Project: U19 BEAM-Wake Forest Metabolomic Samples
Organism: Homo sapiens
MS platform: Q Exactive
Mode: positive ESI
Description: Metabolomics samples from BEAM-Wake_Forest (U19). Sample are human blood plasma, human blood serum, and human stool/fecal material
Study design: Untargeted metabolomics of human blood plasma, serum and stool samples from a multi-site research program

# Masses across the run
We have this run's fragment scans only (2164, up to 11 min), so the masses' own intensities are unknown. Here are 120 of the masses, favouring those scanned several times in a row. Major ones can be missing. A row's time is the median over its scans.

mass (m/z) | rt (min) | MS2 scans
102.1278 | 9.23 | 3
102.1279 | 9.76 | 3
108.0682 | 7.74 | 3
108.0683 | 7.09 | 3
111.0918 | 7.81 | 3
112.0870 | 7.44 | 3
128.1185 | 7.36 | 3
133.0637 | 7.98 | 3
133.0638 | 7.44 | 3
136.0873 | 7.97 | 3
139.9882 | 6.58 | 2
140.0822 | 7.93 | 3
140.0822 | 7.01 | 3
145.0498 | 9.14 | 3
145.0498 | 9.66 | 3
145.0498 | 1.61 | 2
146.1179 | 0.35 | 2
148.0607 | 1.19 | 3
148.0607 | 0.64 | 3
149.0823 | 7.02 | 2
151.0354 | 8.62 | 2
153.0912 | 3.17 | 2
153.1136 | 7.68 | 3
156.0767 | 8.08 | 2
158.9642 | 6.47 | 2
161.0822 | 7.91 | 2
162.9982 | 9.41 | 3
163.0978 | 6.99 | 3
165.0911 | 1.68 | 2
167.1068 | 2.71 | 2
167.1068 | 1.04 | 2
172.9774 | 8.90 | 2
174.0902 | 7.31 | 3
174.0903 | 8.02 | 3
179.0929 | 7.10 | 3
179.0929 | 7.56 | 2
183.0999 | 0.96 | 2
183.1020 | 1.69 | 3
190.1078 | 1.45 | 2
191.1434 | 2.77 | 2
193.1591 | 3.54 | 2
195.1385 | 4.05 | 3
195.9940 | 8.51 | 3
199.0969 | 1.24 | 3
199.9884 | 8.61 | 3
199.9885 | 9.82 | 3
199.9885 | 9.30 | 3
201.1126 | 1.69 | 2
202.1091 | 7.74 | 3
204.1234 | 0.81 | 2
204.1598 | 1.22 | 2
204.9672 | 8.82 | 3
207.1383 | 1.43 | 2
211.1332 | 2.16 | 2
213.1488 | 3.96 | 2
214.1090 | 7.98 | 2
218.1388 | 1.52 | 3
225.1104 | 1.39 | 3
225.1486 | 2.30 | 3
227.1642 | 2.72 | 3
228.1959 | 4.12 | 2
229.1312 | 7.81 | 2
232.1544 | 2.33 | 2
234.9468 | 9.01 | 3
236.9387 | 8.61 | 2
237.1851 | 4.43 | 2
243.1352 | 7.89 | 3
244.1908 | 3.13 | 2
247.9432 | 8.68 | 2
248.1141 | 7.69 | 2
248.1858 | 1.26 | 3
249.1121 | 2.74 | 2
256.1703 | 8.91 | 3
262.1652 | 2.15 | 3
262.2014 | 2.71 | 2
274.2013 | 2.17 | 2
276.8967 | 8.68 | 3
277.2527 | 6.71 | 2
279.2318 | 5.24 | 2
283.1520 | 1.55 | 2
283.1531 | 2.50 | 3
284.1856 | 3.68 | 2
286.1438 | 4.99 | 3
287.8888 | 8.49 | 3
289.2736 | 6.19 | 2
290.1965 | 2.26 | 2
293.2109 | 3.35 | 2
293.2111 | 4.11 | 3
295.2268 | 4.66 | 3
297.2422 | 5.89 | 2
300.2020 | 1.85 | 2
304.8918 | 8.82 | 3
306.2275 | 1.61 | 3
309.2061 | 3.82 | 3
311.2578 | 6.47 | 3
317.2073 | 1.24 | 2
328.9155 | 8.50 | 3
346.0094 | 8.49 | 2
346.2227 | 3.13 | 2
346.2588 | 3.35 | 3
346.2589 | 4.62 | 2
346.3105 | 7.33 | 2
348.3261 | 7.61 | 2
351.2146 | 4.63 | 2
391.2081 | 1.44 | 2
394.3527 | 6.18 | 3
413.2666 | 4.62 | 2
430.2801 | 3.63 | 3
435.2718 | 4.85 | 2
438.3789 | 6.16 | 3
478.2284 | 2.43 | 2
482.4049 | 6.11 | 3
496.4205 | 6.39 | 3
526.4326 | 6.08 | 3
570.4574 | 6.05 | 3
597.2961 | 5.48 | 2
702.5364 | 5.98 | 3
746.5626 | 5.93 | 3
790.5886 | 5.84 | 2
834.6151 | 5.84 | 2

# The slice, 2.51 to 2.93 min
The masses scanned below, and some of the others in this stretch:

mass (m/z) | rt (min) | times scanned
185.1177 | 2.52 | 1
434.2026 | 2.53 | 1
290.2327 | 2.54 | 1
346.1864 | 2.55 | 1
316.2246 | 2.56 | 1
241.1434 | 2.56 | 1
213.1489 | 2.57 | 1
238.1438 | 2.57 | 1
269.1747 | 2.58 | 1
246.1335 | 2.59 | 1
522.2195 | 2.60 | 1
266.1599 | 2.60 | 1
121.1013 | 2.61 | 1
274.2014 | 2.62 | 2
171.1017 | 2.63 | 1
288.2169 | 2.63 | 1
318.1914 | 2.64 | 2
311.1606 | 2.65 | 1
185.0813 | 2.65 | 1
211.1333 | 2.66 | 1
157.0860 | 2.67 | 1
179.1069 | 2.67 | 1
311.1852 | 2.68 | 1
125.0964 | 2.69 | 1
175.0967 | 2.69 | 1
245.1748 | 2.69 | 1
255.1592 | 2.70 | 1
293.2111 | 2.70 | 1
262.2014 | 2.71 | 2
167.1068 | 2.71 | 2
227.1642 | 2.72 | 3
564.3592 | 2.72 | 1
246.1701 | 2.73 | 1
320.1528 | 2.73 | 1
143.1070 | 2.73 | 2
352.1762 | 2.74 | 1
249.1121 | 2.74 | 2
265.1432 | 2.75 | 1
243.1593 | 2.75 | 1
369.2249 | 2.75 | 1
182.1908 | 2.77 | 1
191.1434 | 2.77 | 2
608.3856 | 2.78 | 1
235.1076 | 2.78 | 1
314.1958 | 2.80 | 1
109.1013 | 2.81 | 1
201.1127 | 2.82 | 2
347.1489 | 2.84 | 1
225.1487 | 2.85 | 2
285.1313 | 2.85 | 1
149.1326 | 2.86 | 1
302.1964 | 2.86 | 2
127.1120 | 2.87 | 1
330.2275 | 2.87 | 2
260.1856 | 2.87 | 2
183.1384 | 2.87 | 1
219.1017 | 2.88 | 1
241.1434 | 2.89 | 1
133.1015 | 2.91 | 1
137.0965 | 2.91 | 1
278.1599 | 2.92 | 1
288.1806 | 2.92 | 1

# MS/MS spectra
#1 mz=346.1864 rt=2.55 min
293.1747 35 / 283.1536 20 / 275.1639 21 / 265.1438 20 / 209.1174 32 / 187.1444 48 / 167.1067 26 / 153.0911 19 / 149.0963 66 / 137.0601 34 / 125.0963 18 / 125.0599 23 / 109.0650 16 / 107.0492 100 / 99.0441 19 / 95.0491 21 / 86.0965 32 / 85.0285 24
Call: Ion formula C16H28NO7+; adduct and structure open.
Fragment ions: m/z 85.0285 C4H5O2+; m/z 95.0491 C6H7O+; m/z 99.0441 C5H7O2+; m/z 107.0492 C7H7O+; m/z 109.0650 C7H9O+; m/z 125.0599 C7H9O2+; m/z 125.0963 C8H13O+; m/z 137.0601 C8H9O2+; m/z 149.0963 C10H13O+; m/z 153.0911 C9H13O2+; m/z 167.1067 C10H15O2+; m/z 209.1174 C12H17O3+; m/z 265.1438 C15H21O4+; m/z 283.1536 C15H23O5+

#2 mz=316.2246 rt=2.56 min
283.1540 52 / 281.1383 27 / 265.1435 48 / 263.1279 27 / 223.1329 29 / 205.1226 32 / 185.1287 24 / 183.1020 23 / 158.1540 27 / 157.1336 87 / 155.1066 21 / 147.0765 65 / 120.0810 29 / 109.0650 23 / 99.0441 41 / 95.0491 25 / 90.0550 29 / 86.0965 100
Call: By mass alone: 158.1540 C9H20NO+, 157.1336 C8H17N2O+, 155.1066 C9H15O2+, 147.0765 C5H11N2O3+, 120.0810 C8H10N+, 109.0650 C7H9O+, 99.0441 C5H7O2+, 95.0491 C6H7O+, 90.0550 C3H8NO2+, 86.0965 C5H12N+.

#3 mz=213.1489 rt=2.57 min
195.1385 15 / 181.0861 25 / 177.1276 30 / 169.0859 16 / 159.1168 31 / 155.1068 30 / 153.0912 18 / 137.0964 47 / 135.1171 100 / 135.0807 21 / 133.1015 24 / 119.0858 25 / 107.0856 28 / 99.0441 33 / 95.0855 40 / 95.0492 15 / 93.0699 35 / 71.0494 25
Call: Ion formula C12H21O3+; adduct and structure open.
Fragment ions: m/z 71.0494 C4H7O+; m/z 93.0699 C7H9+; m/z 95.0492 C6H7O+; m/z 95.0855 C7H11+; m/z 99.0441 C5H7O2+; m/z 107.0856 C8H11+; m/z 119.0858 C9H11+; m/z 133.1015 C10H13+; m/z 135.0807 C9H11O+; m/z 135.1171 C10H15+; m/z 137.0964 C9H13O+; m/z 153.0912 C9H13O2+; m/z 155.1068 C9H15O2+; m/z 159.1168 C12H15+; m/z 169.0859 C9H13O3+; m/z 177.1276 C12H17O+; m/z 195.1385 C12H19O2+

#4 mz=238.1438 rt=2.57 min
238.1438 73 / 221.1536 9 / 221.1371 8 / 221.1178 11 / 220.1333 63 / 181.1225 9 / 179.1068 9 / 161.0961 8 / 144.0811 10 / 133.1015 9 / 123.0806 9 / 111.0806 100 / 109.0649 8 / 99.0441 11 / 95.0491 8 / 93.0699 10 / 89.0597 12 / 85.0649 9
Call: Ion formula C13H20NO3+; adduct and structure open.
Fragment ions: m/z 85.0649 C5H9O+; m/z 93.0699 C7H9+; m/z 95.0491 C6H7O+; m/z 99.0441 C5H7O2+; m/z 109.0649 C7H9O+; m/z 111.0806 C7H11O+; m/z 123.0806 C8H11O+; m/z 133.1015 C10H13+; m/z 144.0811 C10H10N+; m/z 161.0961 C11H13O+; m/z 179.1068 C11H15O2+; m/z 181.1225 C11H17O2+; m/z 220.1333 C13H18NO2+; m/z 221.1178 C13H17O3+; m/z 238.1438 C13H20NO3+ precursor

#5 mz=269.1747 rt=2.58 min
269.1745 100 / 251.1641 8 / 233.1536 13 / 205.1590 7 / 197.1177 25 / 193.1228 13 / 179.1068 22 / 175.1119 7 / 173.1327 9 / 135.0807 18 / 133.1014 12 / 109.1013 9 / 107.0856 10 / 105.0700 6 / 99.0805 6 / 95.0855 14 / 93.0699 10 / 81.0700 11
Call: Likely formula C15H24O4 ([M+H]+, ion C15H25O4+).
Fragment ions: m/z 81.0700 C6H9+; m/z 93.0699 C7H9+; m/z 95.0855 C7H11+; m/z 99.0805 C6H11O+; m/z 105.0700 C8H9+; m/z 107.0856 C8H11+; m/z 109.1013 C8H13+; m/z 133.1014 C10H13+; m/z 135.0807 C9H11O+; m/z 173.1327 C13H17+; m/z 175.1119 C12H15O+; m/z 179.1068 C11H15O2+; m/z 193.1228 C12H17O2+; m/z 197.1177 C11H17O3+; m/z 205.1590 C14H21O+; m/z 233.1536 C15H21O2+; m/z 251.1641 C15H23O3+; m/z 269.1745 C15H25O4+ precursor

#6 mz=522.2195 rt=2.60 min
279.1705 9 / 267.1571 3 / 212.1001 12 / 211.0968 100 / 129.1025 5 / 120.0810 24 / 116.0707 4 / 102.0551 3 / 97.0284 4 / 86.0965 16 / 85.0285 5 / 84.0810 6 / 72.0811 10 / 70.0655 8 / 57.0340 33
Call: Tentative composition C22H36NO13+. Likely class: Organooxygen compounds.
Fragment ions: m/z 57.0340 C3H5O+; m/z 85.0285 C4H5O2+; m/z 211.0968 C11H15O4+

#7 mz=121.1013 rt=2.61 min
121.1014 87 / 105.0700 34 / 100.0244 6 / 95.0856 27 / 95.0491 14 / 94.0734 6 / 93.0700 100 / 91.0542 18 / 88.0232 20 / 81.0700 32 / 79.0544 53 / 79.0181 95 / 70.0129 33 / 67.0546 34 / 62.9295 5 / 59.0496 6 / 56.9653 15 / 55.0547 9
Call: Ion formula C9H13+; adduct and structure open.
Fragment ions: m/z 55.0547 C4H7+; m/z 67.0546 C5H7+; m/z 79.0544 C6H7+; m/z 81.0700 C6H9+; m/z 91.0542 C7H7+; m/z 93.0700 C7H9+; m/z 95.0856 C7H11+; m/z 105.0700 C8H9+; m/z 121.1014 C9H13+ precursor

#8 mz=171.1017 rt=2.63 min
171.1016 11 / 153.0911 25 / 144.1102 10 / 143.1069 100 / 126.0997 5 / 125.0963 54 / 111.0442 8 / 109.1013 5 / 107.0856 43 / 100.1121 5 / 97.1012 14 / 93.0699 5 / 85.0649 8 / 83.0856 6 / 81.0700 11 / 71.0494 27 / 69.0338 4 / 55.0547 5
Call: Ion formula C9H15O3+; adduct and structure open.
Fragment ions: m/z 55.0547 C4H7+; m/z 69.0338 C4H5O+; m/z 71.0494 C4H7O+; m/z 81.0700 C6H9+; m/z 83.0856 C6H11+; m/z 85.0649 C5H9O+; m/z 93.0699 C7H9+; m/z 97.1012 C7H13+; m/z 107.0856 C8H11+; m/z 109.1013 C8H13+; m/z 111.0442 C6H7O2+; m/z 125.0963 C8H13O+; m/z 143.1069 C8H15O2+; m/z 153.0911 C9H13O2+; m/z 171.1016 C9H15O3+ precursor

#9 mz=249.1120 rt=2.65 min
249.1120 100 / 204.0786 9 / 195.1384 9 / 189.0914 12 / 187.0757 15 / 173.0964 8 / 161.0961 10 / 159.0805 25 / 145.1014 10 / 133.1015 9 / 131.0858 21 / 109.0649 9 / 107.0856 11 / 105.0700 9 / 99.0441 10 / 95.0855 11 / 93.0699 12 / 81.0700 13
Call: Ion formula C14H17O4+; adduct and structure open.
Fragment ions: m/z 81.0700 C6H9+; m/z 93.0699 C7H9+; m/z 95.0855 C7H11+; m/z 99.0441 C5H7O2+; m/z 105.0700 C8H9+; m/z 107.0856 C8H11+; m/z 109.0649 C7H9O+; m/z 131.0858 C10H11+; m/z 133.1015 C10H13+; m/z 145.1014 C11H13+; m/z 159.0805 C11H11O+; m/z 161.0961 C11H13O+; m/z 173.0964 C12H13O+; m/z 187.0757 C12H11O2+; m/z 189.0914 C12H13O2+; m/z 204.0786 C12H12O3+•; m/z 249.1120 C14H17O4+ precursor

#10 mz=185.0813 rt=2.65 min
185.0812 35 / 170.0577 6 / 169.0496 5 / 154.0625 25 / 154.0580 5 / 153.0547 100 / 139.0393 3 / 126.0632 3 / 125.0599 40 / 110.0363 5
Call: Likely formula C9H12O4 ([M+H]+, ion C9H13O4+).
Chance of each structure for C9H12O4 [M+H]+: 3,4,5-Trimethoxyphenol, COc1cc(O)cc(OC)c1OC 0.28; 2,4,5-trimethoxyphenol, COc1cc(OC)c(OC)cc1O 0.14; 2,4,6-Trimethoxyphenol, COc1cc(OC)c(O)c(OC)c1 0.03; other 0.55
Fragment ions: m/z 125.0599 C7H9O2+; m/z 153.0547 C8H9O3+; m/z 154.0625 C8H10O3+•; m/z 169.0496 C8H9O4+; m/z 185.0812 C9H13O4+ precursor

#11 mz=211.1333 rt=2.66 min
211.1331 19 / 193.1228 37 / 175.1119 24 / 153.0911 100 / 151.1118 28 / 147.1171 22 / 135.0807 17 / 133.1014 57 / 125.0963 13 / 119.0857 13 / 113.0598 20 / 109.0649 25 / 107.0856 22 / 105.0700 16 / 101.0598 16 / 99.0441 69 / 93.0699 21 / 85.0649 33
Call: Ion formula C12H19O3+; adduct and structure open.
Fragment ions: m/z 85.0649 C5H9O+; m/z 93.0699 C7H9+; m/z 99.0441 C5H7O2+; m/z 101.0598 C5H9O2+; m/z 105.0700 C8H9+; m/z 107.0856 C8H11+; m/z 109.0649 C7H9O+; m/z 113.0598 C6H9O2+; m/z 119.0857 C9H11+; m/z 125.0963 C8H13O+; m/z 133.1014 C10H13+; m/z 135.0807 C9H11O+; m/z 147.1171 C11H15+; m/z 151.1118 C10H15O+; m/z 153.0911 C9H13O2+; m/z 175.1119 C12H15O+; m/z 193.1228 C12H17O2+; m/z 211.1331 C12H19O3+ precursor

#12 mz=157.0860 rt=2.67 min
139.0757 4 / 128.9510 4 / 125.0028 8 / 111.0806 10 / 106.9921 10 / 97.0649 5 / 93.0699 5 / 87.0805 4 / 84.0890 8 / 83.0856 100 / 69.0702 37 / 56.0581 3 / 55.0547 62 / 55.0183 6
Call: Ion formula C8H13O3+; adduct and structure open.
Fragment ions: m/z 55.0183 C3H3O+; m/z 55.0547 C4H7+; m/z 69.0702 C5H9+; m/z 83.0856 C6H11+; m/z 93.0699 C7H9+; m/z 97.0649 C6H9O+; m/z 111.0806 C7H11O+

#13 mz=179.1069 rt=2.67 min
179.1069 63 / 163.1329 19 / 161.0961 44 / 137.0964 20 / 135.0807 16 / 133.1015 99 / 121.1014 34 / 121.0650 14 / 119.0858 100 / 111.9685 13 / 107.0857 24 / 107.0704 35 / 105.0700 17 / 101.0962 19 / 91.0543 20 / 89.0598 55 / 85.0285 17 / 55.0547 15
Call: Ion formula C11H15O2+; adduct and structure open.
Fragment ions: m/z 55.0547 C4H7+; m/z 85.0285 C4H5O2+; m/z 91.0543 C7H7+; m/z 105.0700 C8H9+; m/z 107.0857 C8H11+; m/z 119.0858 C9H11+; m/z 121.0650 C8H9O+; m/z 121.1014 C9H13+; m/z 133.1015 C10H13+; m/z 135.0807 C9H11O+; m/z 137.0964 C9H13O+; m/z 161.0961 C11H13O+; m/z 179.1069 C11H15O2+ precursor

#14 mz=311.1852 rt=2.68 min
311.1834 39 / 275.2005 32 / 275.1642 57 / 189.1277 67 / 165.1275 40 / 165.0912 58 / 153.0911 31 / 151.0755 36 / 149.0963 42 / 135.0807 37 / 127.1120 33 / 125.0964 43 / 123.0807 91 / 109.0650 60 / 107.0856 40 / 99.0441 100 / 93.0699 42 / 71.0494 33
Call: Tentative composition C17H27O5+.
Fragment ions: m/z 71.0494 C4H7O+; m/z 93.0699 C7H9+; m/z 99.0441 C5H7O2+; m/z 107.0856 C8H11+; m/z 109.0650 C7H9O+; m/z 123.0807 C8H11O+; m/z 125.0964 C8H13O+; m/z 127.1120 C8H15O+; m/z 135.0807 C9H11O+; m/z 149.0963 C10H13O+; m/z 151.0755 C9H11O2+; m/z 153.0911 C9H13O2+; m/z 165.0912 C10H13O2+; m/z 165.1275 C11H17O+; m/z 189.1277 C13H17O+; m/z 275.1642 C17H23O3+; m/z 311.1834 C17H27O5+ precursor

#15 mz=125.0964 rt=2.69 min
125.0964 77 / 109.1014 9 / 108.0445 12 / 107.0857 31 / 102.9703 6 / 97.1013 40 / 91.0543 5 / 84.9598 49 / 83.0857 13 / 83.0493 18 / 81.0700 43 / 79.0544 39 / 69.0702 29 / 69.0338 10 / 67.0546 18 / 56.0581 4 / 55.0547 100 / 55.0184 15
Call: Ion formula C8H13O+; adduct and structure open. Possibly formed in the source.
Fragment ions: m/z 55.0184 C3H3O+; m/z 55.0547 C4H7+; m/z 67.0546 C5H7+; m/z 69.0338 C4H5O+; m/z 69.0702 C5H9+; m/z 79.0544 C6H7+; m/z 81.0700 C6H9+; m/z 83.0493 C5H7O+; m/z 83.0857 C6H11+; m/z 91.0543 C7H7+; m/z 97.1013 C7H13+; m/z 107.0857 C8H11+; m/z 125.0964 C8H13O+ precursor

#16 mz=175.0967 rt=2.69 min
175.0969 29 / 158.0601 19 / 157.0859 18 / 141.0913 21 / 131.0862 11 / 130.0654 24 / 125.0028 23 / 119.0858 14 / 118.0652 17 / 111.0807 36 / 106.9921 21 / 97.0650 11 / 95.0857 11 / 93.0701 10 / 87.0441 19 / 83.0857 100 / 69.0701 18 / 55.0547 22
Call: Likely formula C8H14O4 ([M+H]+, ion C8H15O4+).
Fragment ions: m/z 55.0547 C4H7+; m/z 69.0701 C5H9+; m/z 83.0857 C6H11+; m/z 87.0441 C4H7O2+; m/z 93.0701 C7H9+; m/z 95.0857 C7H11+; m/z 97.0650 C6H9O+; m/z 111.0807 C7H11O+; m/z 157.0859 C8H13O3+; m/z 175.0969 C8H15O4+ precursor

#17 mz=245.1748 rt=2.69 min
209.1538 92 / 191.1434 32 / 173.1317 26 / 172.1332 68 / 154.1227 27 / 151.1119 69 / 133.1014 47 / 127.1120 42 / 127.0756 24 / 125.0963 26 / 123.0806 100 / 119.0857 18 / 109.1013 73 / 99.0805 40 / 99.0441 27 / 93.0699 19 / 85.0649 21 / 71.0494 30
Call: Likely formula C13H24O4 ([M+H]+, ion C13H25O4+).
Fragment ions: m/z 71.0494 C4H7O+; m/z 85.0649 C5H9O+; m/z 93.0699 C7H9+; m/z 99.0441 C5H7O2+; m/z 99.0805 C6H11O+; m/z 109.1013 C8H13+; m/z 119.0857 C9H11+; m/z 123.0806 C8H11O+; m/z 125.0963 C8H13O+; m/z 127.0756 C7H11O2+; m/z 127.1120 C8H15O+; m/z 133.1014 C10H13+; m/z 151.1119 C10H15O+; m/z 191.1434 C13H19O+; m/z 209.1538 C13H21O2+

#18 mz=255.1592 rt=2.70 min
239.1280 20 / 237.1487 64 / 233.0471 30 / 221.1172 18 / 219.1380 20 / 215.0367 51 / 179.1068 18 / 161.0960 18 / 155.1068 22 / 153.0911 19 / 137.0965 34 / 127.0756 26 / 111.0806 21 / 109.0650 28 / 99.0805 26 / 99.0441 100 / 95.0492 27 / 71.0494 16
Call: Ion formula C14H23O4+; adduct and structure open.
Chance of each structure for C14H22O4 [M+H]+: tetradecane-2,5,8,11-tetrone, CCCC(=O)CCC(=O)CCC(=O)CCC(C)=O 0.08; tetradecane-2,5,10,13-tetrone, CC(=O)CCC(=O)CCCCC(=O)CCC(C)=O 0.07; other 0.85
Fragment ions: m/z 71.0494 C4H7O+; m/z 95.0492 C6H7O+; m/z 99.0441 C5H7O2+; m/z 99.0805 C6H11O+; m/z 109.0650 C7H9O+; m/z 111.0806 C7H11O+; m/z 127.0756 C7H11O2+; m/z 137.0965 C9H13O+; m/z 153.0911 C9H13O2+; m/z 155.1068 C9H15O2+; m/z 161.0960 C11H13O+; m/z 179.1068 C11H15O2+; m/z 219.1380 C14H19O2+; m/z 221.1172 C13H17O3+; m/z 237.1487 C14H21O3+; m/z 239.1280 C13H19O4+

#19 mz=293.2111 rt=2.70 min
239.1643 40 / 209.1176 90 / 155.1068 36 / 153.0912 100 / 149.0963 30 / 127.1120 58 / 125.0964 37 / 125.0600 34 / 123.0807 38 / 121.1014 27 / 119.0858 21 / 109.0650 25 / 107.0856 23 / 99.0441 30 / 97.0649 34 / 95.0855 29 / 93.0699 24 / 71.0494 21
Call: Ion formula C18H29O3+; adduct and structure open.
Fragment ions: m/z 71.0494 C4H7O+; m/z 93.0699 C7H9+; m/z 95.0855 C7H11+; m/z 97.0649 C6H9O+; m/z 99.0441 C5H7O2+; m/z 107.0856 C8H11+; m/z 109.0650 C7H9O+; m/z 119.0858 C9H11+; m/z 121.1014 C9H13+; m/z 123.0807 C8H11O+; m/z 125.0600 C7H9O2+; m/z 125.0964 C8H13O+; m/z 127.1120 C8H15O+; m/z 149.0963 C10H13O+; m/z 153.0912 C9H13O2+; m/z 155.1068 C9H15O2+; m/z 209.1176 C12H17O3+; m/z 239.1643 C14H23O3+

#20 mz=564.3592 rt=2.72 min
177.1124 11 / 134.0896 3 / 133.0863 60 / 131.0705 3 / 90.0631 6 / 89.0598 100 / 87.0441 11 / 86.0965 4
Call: Level 3: C24H50O13 | [M+NH4]+ | dodecaethylene glycol or isomer | OCCOCCOCCOCCOCCOCCOCCOCCOCCOCCOCCOCCO. Class: Organic oxygen compounds > Organooxygen compounds.
Fragment ions: m/z 87.0441 C4H7O2+; m/z 89.0598 C4H9O2+; m/z 131.0705 C6H11O3+; m/z 133.0863 C6H13O3+; m/z 177.1124 C8H17O4+

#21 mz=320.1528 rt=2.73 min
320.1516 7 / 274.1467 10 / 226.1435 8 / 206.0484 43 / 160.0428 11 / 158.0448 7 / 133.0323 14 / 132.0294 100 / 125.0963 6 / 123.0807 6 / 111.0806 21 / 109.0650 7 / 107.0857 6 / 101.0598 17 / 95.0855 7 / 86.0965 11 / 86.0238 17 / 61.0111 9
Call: Likely formula C14H25NO5S ([M+H]+, ion C14H26NO5S+). Likely class: Carboxylic acids and derivatives.
Chance of each structure for C14H25NO5S [M+H]+: CCCCCC(=O)CC(NC(CCSC)C(=O)O)C(=O)O (in silico) 0.17; other 0.83
Fragment ions: m/z 61.0111 C2H5S+; m/z 86.0238 C3H4NO2+; m/z 86.0965 C5H12N+; m/z 95.0855 C7H11+; m/z 101.0598 C5H9O2+; m/z 107.0857 C8H11+; m/z 109.0650 C7H9O+; m/z 111.0806 C7H11O+; m/z 123.0807 C8H11O+; m/z 125.0963 C8H13O+; m/z 132.0294 C4H6NO4+; m/z 158.0448 C6H8NO4+; m/z 160.0428 C6H10NO2S+; m/z 206.0484 C7H12NO4S+; m/z 226.1435 C12H20NO3+; m/z 274.1467 C13H24NO3S+; m/z 320.1516 C14H26NO5S+ precursor

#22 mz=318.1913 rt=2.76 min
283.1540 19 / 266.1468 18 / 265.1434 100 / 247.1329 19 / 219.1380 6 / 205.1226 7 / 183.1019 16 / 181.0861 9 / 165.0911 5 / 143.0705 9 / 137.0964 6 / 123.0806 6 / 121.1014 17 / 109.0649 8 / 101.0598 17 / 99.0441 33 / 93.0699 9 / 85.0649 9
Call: Likely formula C15H24O6 ([M+NH4]+, ion C15H28NO6+).
Fragment ions: m/z 85.0649 C5H9O+; m/z 93.0699 C7H9+; m/z 99.0441 C5H7O2+; m/z 101.0598 C5H9O2+; m/z 109.0649 C7H9O+; m/z 121.1014 C9H13+; m/z 123.0806 C8H11O+; m/z 137.0964 C9H13O+; m/z 143.0705 C7H11O3+; m/z 165.0911 C10H13O2+; m/z 183.1019 C10H15O3+; m/z 205.1226 C13H17O2+; m/z 219.1380 C14H19O2+; m/z 247.1329 C15H19O3+; m/z 265.1434 C15H21O4+; m/z 283.1540 C15H23O5+

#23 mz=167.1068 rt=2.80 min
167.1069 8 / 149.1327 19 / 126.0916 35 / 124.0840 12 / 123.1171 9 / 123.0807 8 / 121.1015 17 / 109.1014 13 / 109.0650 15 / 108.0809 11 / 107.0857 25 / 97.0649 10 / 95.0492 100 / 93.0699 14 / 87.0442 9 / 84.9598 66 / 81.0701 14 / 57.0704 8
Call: Ion formula C10H15O2+; adduct and structure open.
Fragment ions: m/z 57.0704 C4H9+; m/z 81.0701 C6H9+; m/z 87.0442 C4H7O2+; m/z 93.0699 C7H9+; m/z 95.0492 C6H7O+; m/z 97.0649 C6H9O+; m/z 107.0857 C8H11+; m/z 109.0650 C7H9O+; m/z 109.1014 C8H13+; m/z 121.1015 C9H13+; m/z 123.0807 C8H11O+; m/z 123.1171 C9H15+; m/z 167.1069 C10H15O2+ precursor

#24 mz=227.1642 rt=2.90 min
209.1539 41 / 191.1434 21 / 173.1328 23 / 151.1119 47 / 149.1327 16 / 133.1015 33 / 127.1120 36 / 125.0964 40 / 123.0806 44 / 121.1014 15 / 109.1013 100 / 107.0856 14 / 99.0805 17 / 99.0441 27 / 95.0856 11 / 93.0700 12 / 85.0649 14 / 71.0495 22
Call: This mass peaks at the same time as that of scan 17, and the two masses fit one molecule, C13H24O4, as [M+H]+ there and [M+H-H2O]+ here. The ion is then C13H23O3+.
Fragment ions: m/z 71.0495 C4H7O+; m/z 85.0649 C5H9O+; m/z 93.0700 C7H9+; m/z 95.0856 C7H11+; m/z 99.0441 C5H7O2+; m/z 107.0856 C8H11+; m/z 109.1013 C8H13+; m/z 121.1014 C9H13+; m/z 123.0806 C8H11O+; m/z 127.1120 C8H15O+; m/z 133.1015 C10H13+; m/z 149.1327 C11H17+; m/z 151.1119 C10H15O+; m/z 173.1328 C13H17+; m/z 191.1434 C13H19O+; m/z 209.1539 C13H21O2+

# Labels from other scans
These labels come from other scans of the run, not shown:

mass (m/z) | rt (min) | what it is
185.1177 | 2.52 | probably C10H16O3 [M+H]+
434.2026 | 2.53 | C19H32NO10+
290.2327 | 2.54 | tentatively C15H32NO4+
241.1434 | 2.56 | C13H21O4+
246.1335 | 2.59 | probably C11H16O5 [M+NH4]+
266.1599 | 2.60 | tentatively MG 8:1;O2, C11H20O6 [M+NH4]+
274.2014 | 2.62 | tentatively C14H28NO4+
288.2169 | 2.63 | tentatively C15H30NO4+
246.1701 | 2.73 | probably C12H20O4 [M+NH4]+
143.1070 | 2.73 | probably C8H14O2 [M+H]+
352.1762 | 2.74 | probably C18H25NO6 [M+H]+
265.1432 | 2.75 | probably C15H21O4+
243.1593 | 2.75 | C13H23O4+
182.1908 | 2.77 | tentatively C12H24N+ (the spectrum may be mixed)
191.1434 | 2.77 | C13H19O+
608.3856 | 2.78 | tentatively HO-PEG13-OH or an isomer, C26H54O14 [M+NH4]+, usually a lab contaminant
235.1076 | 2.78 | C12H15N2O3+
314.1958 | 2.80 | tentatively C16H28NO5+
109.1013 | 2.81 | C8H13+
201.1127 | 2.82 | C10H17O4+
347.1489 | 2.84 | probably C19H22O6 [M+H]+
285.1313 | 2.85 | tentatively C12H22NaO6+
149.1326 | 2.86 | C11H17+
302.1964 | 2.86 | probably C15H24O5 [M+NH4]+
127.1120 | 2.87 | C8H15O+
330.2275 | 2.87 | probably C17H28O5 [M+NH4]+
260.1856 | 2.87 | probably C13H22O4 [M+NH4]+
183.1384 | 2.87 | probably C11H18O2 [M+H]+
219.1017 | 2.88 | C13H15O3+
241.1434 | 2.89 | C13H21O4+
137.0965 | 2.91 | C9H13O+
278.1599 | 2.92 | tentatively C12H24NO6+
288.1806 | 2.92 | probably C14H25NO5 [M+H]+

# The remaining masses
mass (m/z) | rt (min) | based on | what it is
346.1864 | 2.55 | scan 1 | C16H28NO7+
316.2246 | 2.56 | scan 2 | no label
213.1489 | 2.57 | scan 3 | C12H21O3+
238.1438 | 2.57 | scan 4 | C13H20NO3+
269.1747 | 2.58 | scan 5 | probably C15H24O4 [M+H]+
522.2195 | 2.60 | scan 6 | tentatively C22H36NO13+
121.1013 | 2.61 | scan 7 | C9H13+
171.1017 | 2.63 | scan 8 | C9H15O3+
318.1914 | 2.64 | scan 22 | probably C15H24O6 [M+NH4]+
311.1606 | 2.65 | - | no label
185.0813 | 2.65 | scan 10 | probably C9H12O4 [M+H]+
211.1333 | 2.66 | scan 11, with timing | probably [M+H-H2O]+ of the molecule that gives 246.1701 (C12H20O4)
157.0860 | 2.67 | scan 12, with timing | probably [M+H-H2O]+ of the molecule that gives 175.0967 (C8H14O4)
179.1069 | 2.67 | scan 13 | C11H15O2+
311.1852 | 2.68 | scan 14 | tentatively C17H27O5+
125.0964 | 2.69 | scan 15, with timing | probably [M+H-H2O]+ of the molecule that gives 143.1070 (C8H14O2)
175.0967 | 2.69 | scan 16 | probably C8H14O4 [M+H]+
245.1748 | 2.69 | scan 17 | probably C13H24O4 [M+H]+
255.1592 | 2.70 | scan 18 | C14H23O4+
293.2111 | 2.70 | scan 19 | C18H29O3+
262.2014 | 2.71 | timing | probably [M+NH4]+ of the molecule that gives 245.1748 (C13H24O4)
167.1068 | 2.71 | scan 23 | C10H15O2+
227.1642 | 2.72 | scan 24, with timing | probably [M+H-H2O]+ of the molecule that gives 245.1748 (C13H24O4)
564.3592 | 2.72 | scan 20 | tentatively dodecaethylene glycol or an isomer, C24H50O13 [M+NH4]+, usually a lab contaminant
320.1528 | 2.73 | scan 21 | probably C14H25NO5S [M+H]+
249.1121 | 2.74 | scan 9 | C14H17O4+
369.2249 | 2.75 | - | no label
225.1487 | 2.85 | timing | probably [M+H-H2O]+ of the molecule that gives 260.1856 (C13H22O4)
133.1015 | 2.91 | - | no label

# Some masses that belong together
- At 2.69 min, 2 masses probably come from one molecule, C8H14O4: 175.0967 [M+H]+ and 157.0860 [M+H-H2O]+.
- At 2.69 min, 3 masses probably come from one molecule, C13H24O4: 245.1748 [M+H]+, 262.2014 [M+NH4]+ and 227.1642 [M+H-H2O]+.
- At 2.73 min, 2 masses probably come from one molecule, C12H20O4: 246.1701 [M+NH4]+ and 211.1333 [M+H-H2O]+.
- At 2.73 min, 2 masses probably come from one molecule, C8H14O2: 143.1070 [M+H]+ and 125.0964 [M+H-H2O]+.
- At 2.87 min, 2 masses probably come from one molecule, C13H22O4: 260.1856 [M+NH4]+ and 225.1487 [M+H-H2O]+.